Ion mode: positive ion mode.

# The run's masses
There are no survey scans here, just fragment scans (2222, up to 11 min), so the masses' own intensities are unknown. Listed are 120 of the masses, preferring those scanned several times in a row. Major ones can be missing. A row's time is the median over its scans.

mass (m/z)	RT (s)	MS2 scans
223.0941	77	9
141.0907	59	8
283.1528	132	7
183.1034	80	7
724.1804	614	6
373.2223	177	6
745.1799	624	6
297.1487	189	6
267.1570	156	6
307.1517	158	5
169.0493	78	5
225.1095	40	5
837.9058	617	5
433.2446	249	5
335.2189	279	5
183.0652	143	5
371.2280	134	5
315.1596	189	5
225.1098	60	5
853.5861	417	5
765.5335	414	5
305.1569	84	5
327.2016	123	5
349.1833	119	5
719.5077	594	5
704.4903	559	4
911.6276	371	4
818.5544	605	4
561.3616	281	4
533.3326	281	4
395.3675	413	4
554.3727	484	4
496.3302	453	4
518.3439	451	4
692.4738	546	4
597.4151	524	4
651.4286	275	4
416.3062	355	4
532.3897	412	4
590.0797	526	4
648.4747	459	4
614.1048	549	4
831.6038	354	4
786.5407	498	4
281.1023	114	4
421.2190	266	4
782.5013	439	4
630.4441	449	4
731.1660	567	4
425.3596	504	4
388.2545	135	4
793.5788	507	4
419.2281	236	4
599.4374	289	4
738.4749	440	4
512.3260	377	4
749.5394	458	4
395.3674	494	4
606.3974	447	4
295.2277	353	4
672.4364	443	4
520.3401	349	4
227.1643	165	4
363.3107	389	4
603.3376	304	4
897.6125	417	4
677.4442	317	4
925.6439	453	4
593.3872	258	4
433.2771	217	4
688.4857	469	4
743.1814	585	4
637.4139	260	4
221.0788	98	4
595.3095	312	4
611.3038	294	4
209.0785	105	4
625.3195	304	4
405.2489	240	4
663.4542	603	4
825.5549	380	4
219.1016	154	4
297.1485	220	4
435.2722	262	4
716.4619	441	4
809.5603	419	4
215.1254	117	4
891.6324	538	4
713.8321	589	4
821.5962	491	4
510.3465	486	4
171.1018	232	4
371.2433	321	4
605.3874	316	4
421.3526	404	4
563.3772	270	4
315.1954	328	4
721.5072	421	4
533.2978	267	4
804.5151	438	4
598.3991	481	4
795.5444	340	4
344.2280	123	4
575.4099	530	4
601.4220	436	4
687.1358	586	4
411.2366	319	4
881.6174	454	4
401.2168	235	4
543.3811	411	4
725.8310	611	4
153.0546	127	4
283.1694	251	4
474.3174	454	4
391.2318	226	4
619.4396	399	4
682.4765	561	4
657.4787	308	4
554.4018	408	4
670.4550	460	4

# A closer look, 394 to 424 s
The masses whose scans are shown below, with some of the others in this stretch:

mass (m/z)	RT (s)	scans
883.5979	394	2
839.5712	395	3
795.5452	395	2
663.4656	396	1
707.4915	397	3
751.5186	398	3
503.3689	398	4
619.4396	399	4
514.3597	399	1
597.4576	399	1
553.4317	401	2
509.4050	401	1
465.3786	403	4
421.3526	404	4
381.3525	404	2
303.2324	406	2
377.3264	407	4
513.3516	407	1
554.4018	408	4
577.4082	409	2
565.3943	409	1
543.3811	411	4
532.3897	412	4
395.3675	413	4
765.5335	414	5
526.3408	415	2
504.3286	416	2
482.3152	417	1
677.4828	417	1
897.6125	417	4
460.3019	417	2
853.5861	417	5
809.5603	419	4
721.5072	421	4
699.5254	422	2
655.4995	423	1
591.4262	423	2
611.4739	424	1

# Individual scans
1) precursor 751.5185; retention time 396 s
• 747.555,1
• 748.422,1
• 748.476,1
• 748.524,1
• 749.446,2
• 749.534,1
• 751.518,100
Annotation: Tentative composition C37H76NaO13+. Another ion of the same compound would help confirm this.

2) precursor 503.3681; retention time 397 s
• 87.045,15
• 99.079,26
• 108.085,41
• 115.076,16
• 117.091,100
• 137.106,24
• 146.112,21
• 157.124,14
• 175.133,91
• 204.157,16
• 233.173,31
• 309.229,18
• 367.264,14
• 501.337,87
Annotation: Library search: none. No confident formula. Small ions: 117.091 C6H13O2+, 115.076 C6H11O2+, 87.045 C4H7O2+.

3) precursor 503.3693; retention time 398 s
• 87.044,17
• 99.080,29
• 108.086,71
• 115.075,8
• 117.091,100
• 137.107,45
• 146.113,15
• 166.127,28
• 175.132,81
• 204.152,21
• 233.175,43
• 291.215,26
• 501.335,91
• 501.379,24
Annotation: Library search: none. No confident formula. Small ions: 137.107 C8H13N2+, 117.091 C6H13O2+, 115.075 C6H11O2+, 87.044 C4H7O2+.

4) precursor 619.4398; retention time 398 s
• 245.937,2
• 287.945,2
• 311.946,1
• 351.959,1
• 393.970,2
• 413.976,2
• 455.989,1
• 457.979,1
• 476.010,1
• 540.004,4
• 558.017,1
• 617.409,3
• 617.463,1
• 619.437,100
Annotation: The ion is C31H64NaO10+. Another ion of the same compound would help confirm this.

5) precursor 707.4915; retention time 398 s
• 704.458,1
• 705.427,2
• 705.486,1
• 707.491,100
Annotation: Tentative composition C35H72NaO12+. Another ion of the same compound would help confirm this.

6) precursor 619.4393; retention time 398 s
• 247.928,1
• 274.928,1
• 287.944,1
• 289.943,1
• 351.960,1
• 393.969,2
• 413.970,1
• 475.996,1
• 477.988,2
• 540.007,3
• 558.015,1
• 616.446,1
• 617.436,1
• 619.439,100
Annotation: The ion is C31H64NaO10+. Another ion of the same compound would help confirm this.

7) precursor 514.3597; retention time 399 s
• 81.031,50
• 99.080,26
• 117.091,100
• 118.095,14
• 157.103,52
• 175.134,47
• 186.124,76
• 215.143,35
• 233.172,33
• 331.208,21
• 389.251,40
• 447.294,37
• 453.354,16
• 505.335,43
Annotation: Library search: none. No confident formula. Small ions: 117.091 C6H13O2+.

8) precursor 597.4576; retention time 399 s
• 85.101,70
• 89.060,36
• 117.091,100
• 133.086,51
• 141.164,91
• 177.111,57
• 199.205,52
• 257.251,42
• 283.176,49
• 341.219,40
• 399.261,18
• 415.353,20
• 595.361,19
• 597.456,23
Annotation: [M+H]+ of C31H64O10; a weak lead is CCCCCCCCCCOCC(C)OCC(C)OCC(C)OCCOCCOCCOCCOCCOCCO or something close to it. Confidence 0.70.
Fragment ions:
  85.101 = C6H13+
  89.060 = C4H9O2+
  117.091 = C6H13O2+
  133.086 = C6H13O3+
  141.164 = C10H21+
  199.205 = C13H27O+
  283.176 = C12H27O7+
  597.456 = C31H65O10+ precursor

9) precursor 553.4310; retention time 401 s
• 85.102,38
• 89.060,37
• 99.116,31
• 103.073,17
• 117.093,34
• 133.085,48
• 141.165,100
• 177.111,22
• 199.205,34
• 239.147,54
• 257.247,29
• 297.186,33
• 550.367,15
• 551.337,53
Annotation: Ion C29H61O9+, likely [M+H]+ of C29H60O9; structure open.

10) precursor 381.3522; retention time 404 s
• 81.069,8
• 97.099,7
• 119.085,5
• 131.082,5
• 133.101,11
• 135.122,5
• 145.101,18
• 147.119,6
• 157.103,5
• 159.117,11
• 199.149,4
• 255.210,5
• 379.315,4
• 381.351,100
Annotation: Tentative composition C28H45+. Confidence 0.67.
Fragment ions:
  81.069 = C6H9+
  119.085 = C9H11+
  133.101 = C10H13+
  145.101 = C11H13+
  159.117 = C12H15+
  199.149 = C15H19+
  255.210 = C19H27+
  381.351 = C28H45+ precursor

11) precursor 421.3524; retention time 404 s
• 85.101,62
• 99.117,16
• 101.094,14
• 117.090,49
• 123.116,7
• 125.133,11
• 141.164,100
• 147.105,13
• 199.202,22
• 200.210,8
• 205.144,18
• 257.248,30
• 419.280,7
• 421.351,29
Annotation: Ion C23H49O6+, likely [M+H]+ of C23H48O6; structure open. A better scan would help confirm this. Confidence 0.71.
Fragment ions:
  85.101 = C6H13+
  99.117 = C7H15+
  123.116 = C9H15+
  125.133 = C9H17+
  141.164 = C10H21+
  257.248 = C16H33O2+
  421.351 = C23H49O6+ precursor

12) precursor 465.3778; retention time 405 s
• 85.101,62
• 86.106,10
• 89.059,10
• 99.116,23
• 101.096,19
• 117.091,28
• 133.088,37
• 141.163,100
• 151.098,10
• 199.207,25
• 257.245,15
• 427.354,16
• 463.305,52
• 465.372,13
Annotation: Ion C25H53O7+, likely [M+H]+ of C25H52O7; structure open. A better scan would help confirm this. Confidence 0.81.
Possible structures for C25H52O7 [M+H]+ (probability):
  CCCCCCCCCCCCCOCCOCCOCCOCCOCCOCCO, p=31%
  CCCCCCC(CCCCC)COCCOCCOCCOCCOCCOCCO, p=3%
  CCCCCCCC(CCCCC)OCCOCCOCCOCCOCCOCCO, p=3%
  something else, p=63%
Fragment ions:
  85.101 = C6H13+
  99.116 = C7H15+
  101.096 = C6H13O+
  117.091 = C6H13O2+
  141.163 = C10H21+

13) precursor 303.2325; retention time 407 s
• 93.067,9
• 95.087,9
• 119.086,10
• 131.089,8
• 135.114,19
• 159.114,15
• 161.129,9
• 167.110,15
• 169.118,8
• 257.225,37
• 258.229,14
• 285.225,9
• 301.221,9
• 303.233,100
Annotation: The ion is C20H31O2+.

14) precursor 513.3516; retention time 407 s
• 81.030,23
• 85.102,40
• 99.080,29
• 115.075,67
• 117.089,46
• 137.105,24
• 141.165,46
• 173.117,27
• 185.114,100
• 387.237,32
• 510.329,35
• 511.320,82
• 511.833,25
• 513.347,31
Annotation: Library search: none. No confident formula. Small ions: 173.117 C9H17O3+, 85.102 C6H13+.

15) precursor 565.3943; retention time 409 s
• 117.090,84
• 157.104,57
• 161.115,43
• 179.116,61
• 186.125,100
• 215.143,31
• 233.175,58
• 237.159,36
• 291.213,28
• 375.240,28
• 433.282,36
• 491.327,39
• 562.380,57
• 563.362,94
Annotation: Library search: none. No confident formula.

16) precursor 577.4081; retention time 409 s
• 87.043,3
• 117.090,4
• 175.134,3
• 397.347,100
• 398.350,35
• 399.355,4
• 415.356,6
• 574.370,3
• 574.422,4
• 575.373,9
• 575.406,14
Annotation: Tentative composition C34H57O7+. A better scan would help confirm this. Confidence 0.81.
Possible structures for C34H56O7 [M+H]+ (probability):
  CC1CCC2(CC3CC4C5CCC6CC(OC7OC(CO)C(O)C(O)C7O)CCC6(C)C5CCC4(C)C3C2C)OC1, p=10%
  CC(C)C(C)CCC(C)C1CCC2C3CC=C4CC(OC5OC(CO)C(O)C(O)C5O)CCC4(C)C3C(=O)CC12C, p=9%
  something else, p=81%
Fragment ions:
  117.090 = C6H13O2+
  397.347 = C28H45O+
  415.356 = C28H47O2+

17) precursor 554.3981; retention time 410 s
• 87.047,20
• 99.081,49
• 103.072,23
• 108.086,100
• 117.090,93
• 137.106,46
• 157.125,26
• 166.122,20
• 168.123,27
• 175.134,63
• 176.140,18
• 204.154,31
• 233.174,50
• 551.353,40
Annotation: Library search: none. No confident formula. Small ions: 99.081 C6H11O+.

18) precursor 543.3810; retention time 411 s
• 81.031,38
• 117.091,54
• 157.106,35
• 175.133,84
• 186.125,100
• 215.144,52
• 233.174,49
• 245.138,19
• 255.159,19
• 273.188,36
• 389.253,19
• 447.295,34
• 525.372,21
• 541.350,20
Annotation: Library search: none. No confident formula. Neutral losses: H2O to 525.372. Small ions: 117.091 C6H13O2+.

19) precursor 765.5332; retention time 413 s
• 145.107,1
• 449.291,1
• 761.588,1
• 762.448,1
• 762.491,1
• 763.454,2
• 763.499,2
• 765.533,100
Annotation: Tentative composition C38H78NaO13+. Another ion of the same compound would help confirm this.

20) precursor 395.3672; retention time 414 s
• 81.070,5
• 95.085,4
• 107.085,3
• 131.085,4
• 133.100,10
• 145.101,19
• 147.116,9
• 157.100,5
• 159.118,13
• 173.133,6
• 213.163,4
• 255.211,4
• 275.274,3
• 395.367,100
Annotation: Tentative composition C29H47+. Confidence 0.88.
Possible structures (probability):
  Ikshusterol, CCC(CCC(C)C1CCC2C3C(O)C=C4CC(O)CCC4(C)C3CCC12C)C(C)C as [M+H-2H2O]+, p=19%
  Stigmast-4-ene-3,6-diol, CCC(CCC(C)C1CCC2C3CC(O)C4=CC(O)CCC4(C)C3CCC12C)C(C)C as [M+H-2H2O]+, p=4%
  CCC(CCC(C)C1CCC2C3C=CC4=CC=CCC4(C)C3CCC12C)C(C)C as [M+H]+, p=4%
  something else, p=73%
Fragment ions:
  81.070 = C6H9+
  95.085 = C7H11+
  107.085 = C8H11+
  131.085 = C10H11+
  145.101 = C11H13+
  147.116 = C11H15+
  157.100 = C12H13+
  159.118 = C12H15+
  173.133 = C13H17+
  213.163 = C16H21+
  255.211 = C19H27+
  275.274 = C20H35+
  395.367 = C29H47+ precursor

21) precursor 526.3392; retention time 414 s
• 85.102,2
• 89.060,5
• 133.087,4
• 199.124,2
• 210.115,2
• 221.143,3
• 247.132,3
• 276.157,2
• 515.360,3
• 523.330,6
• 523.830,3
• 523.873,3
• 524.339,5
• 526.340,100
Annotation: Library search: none. No confident formula. Small ions: 89.060 C4H9O2+, 85.102 C6H13+.

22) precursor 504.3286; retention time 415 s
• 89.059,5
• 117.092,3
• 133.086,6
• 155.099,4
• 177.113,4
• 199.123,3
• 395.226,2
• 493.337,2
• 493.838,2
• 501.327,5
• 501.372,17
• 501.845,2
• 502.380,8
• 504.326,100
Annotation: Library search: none. No confident formula. Small ions: 133.086 C6H13O3+, 89.059 C4H9O2+.

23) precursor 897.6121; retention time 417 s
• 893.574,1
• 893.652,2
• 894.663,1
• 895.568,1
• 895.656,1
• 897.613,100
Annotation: Tentative composition C44H90NaO16+. Another ion of the same compound would help confirm this.

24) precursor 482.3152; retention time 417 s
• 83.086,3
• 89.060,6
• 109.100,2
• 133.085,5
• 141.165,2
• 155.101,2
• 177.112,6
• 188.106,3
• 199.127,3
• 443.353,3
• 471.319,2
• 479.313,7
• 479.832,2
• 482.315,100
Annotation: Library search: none. No confident formula. Small ions: 89.060 C4H9O2+, 83.086 C6H11+.

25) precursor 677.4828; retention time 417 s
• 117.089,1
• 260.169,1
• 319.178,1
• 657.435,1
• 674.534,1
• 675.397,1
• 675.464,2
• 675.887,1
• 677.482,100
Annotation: Tentative composition C34H70NaO11+. Another ion of the same compound would help confirm this.

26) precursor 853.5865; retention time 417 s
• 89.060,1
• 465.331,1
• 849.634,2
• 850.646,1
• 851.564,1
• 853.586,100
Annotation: Tentative composition C42H86NaO15+. Another ion of the same compound would help confirm this.

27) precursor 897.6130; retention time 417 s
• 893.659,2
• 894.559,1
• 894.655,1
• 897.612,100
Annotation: Tentative composition C44H90NaO16+. Another ion of the same compound would help confirm this.

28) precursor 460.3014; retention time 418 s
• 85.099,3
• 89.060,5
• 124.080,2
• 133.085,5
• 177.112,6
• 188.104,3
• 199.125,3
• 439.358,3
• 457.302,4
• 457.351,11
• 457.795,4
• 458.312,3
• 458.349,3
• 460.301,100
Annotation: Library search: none. No confident formula. Small ions: 89.060 C4H9O2+.

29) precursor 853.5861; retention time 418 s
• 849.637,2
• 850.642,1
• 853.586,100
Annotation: Tentative composition C42H86NaO15+. Another ion of the same compound would help confirm this.

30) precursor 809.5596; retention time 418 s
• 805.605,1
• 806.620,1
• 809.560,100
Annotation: Tentative composition C40H82NaO14+. Another ion of the same compound would help confirm this.

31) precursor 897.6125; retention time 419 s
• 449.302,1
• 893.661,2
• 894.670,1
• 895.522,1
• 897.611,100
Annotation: Tentative composition C44H90NaO16+. Another ion of the same compound would help confirm this.

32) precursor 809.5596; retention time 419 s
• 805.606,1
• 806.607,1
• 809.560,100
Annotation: Tentative composition C40H82NaO14+. Another ion of the same compound would help confirm this.

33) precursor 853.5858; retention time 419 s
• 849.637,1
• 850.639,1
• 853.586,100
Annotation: Tentative composition C42H86NaO15+. Another ion of the same compound would help confirm this.

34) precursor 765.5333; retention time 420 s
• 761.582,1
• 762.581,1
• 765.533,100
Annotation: Tentative composition C38H78NaO13+. Another ion of the same compound would help confirm this.

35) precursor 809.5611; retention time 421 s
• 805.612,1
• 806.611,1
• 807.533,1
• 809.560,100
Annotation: Tentative composition C40H82NaO14+. Another ion of the same compound would help confirm this.

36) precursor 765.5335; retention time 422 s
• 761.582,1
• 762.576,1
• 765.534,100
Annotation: Tentative composition C38H78NaO13+. Another ion of the same compound would help confirm this.

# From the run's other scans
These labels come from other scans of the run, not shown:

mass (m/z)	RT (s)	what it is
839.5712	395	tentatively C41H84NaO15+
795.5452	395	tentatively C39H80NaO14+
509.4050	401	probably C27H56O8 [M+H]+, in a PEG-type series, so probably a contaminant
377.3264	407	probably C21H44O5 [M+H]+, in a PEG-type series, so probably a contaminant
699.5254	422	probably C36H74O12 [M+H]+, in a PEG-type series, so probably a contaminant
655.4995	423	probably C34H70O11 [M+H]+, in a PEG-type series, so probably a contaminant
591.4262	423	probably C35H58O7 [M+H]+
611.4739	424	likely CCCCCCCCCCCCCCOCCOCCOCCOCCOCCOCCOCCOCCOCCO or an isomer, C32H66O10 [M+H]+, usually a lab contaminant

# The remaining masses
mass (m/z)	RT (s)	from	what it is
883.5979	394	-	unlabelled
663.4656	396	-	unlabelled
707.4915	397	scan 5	tentatively C35H72NaO12+
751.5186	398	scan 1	tentatively C37H76NaO13+
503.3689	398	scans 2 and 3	unlabelled
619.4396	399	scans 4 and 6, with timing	probably [M+Na]+ of the molecule that gives 597.4576 (C31H64O10), usually a lab contaminant
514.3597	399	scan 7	unlabelled
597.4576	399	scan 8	tentatively CCCCCCCCCCOCC(C)OCC(C)OCC(C)OCCOCCOCCOCCOCCOCCO or an isomer, C31H64O10 [M+H]+, usually a lab contaminant
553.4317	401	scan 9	probably C29H60O9 [M+H]+, in a PEG-type series, so probably a contaminant
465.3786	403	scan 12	probably C25H52O7 [M+H]+, in a PEG-type series, so probably a contaminant
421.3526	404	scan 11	probably C23H48O6 [M+H]+, in a PEG-type series, so probably a contaminant
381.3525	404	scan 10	tentatively C28H45+
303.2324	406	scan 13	probably C20H31O2+
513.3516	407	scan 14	unlabelled
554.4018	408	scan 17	unlabelled
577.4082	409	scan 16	tentatively C34H57O7+
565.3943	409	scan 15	unlabelled
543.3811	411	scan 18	unlabelled
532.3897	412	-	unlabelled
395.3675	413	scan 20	tentatively C29H47+
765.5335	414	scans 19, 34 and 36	tentatively C38H78NaO13+
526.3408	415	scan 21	unlabelled
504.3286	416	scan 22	unlabelled
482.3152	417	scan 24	unlabelled
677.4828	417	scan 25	tentatively C34H70NaO11+
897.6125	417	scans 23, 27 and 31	tentatively C44H90NaO16+
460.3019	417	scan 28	unlabelled
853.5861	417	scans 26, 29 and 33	tentatively C42H86NaO15+
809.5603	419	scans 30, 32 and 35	tentatively C40H82NaO14+
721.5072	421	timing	probably [M+Na]+ of the molecule that gives 699.5254 (C36H74O12), in a PEG-type series, so probably a contaminant

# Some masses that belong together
- At 399 s, 2 masses probably come from one molecule, tentatively CCCCCCCCCCOCC(C)OCC(C)OCC(C)OCCOCCOCCOCCOCCOCCO or an isomer (C31H64O10), usually a lab contaminant: 597.4576 [M+H]+ and 619.4396 [M+Na]+.
- At 422 s, 2 masses probably come from one molecule, C36H74O12, in a PEG-type series, so probably a contaminant: 699.5254 [M+H]+ and 721.5072 [M+Na]+.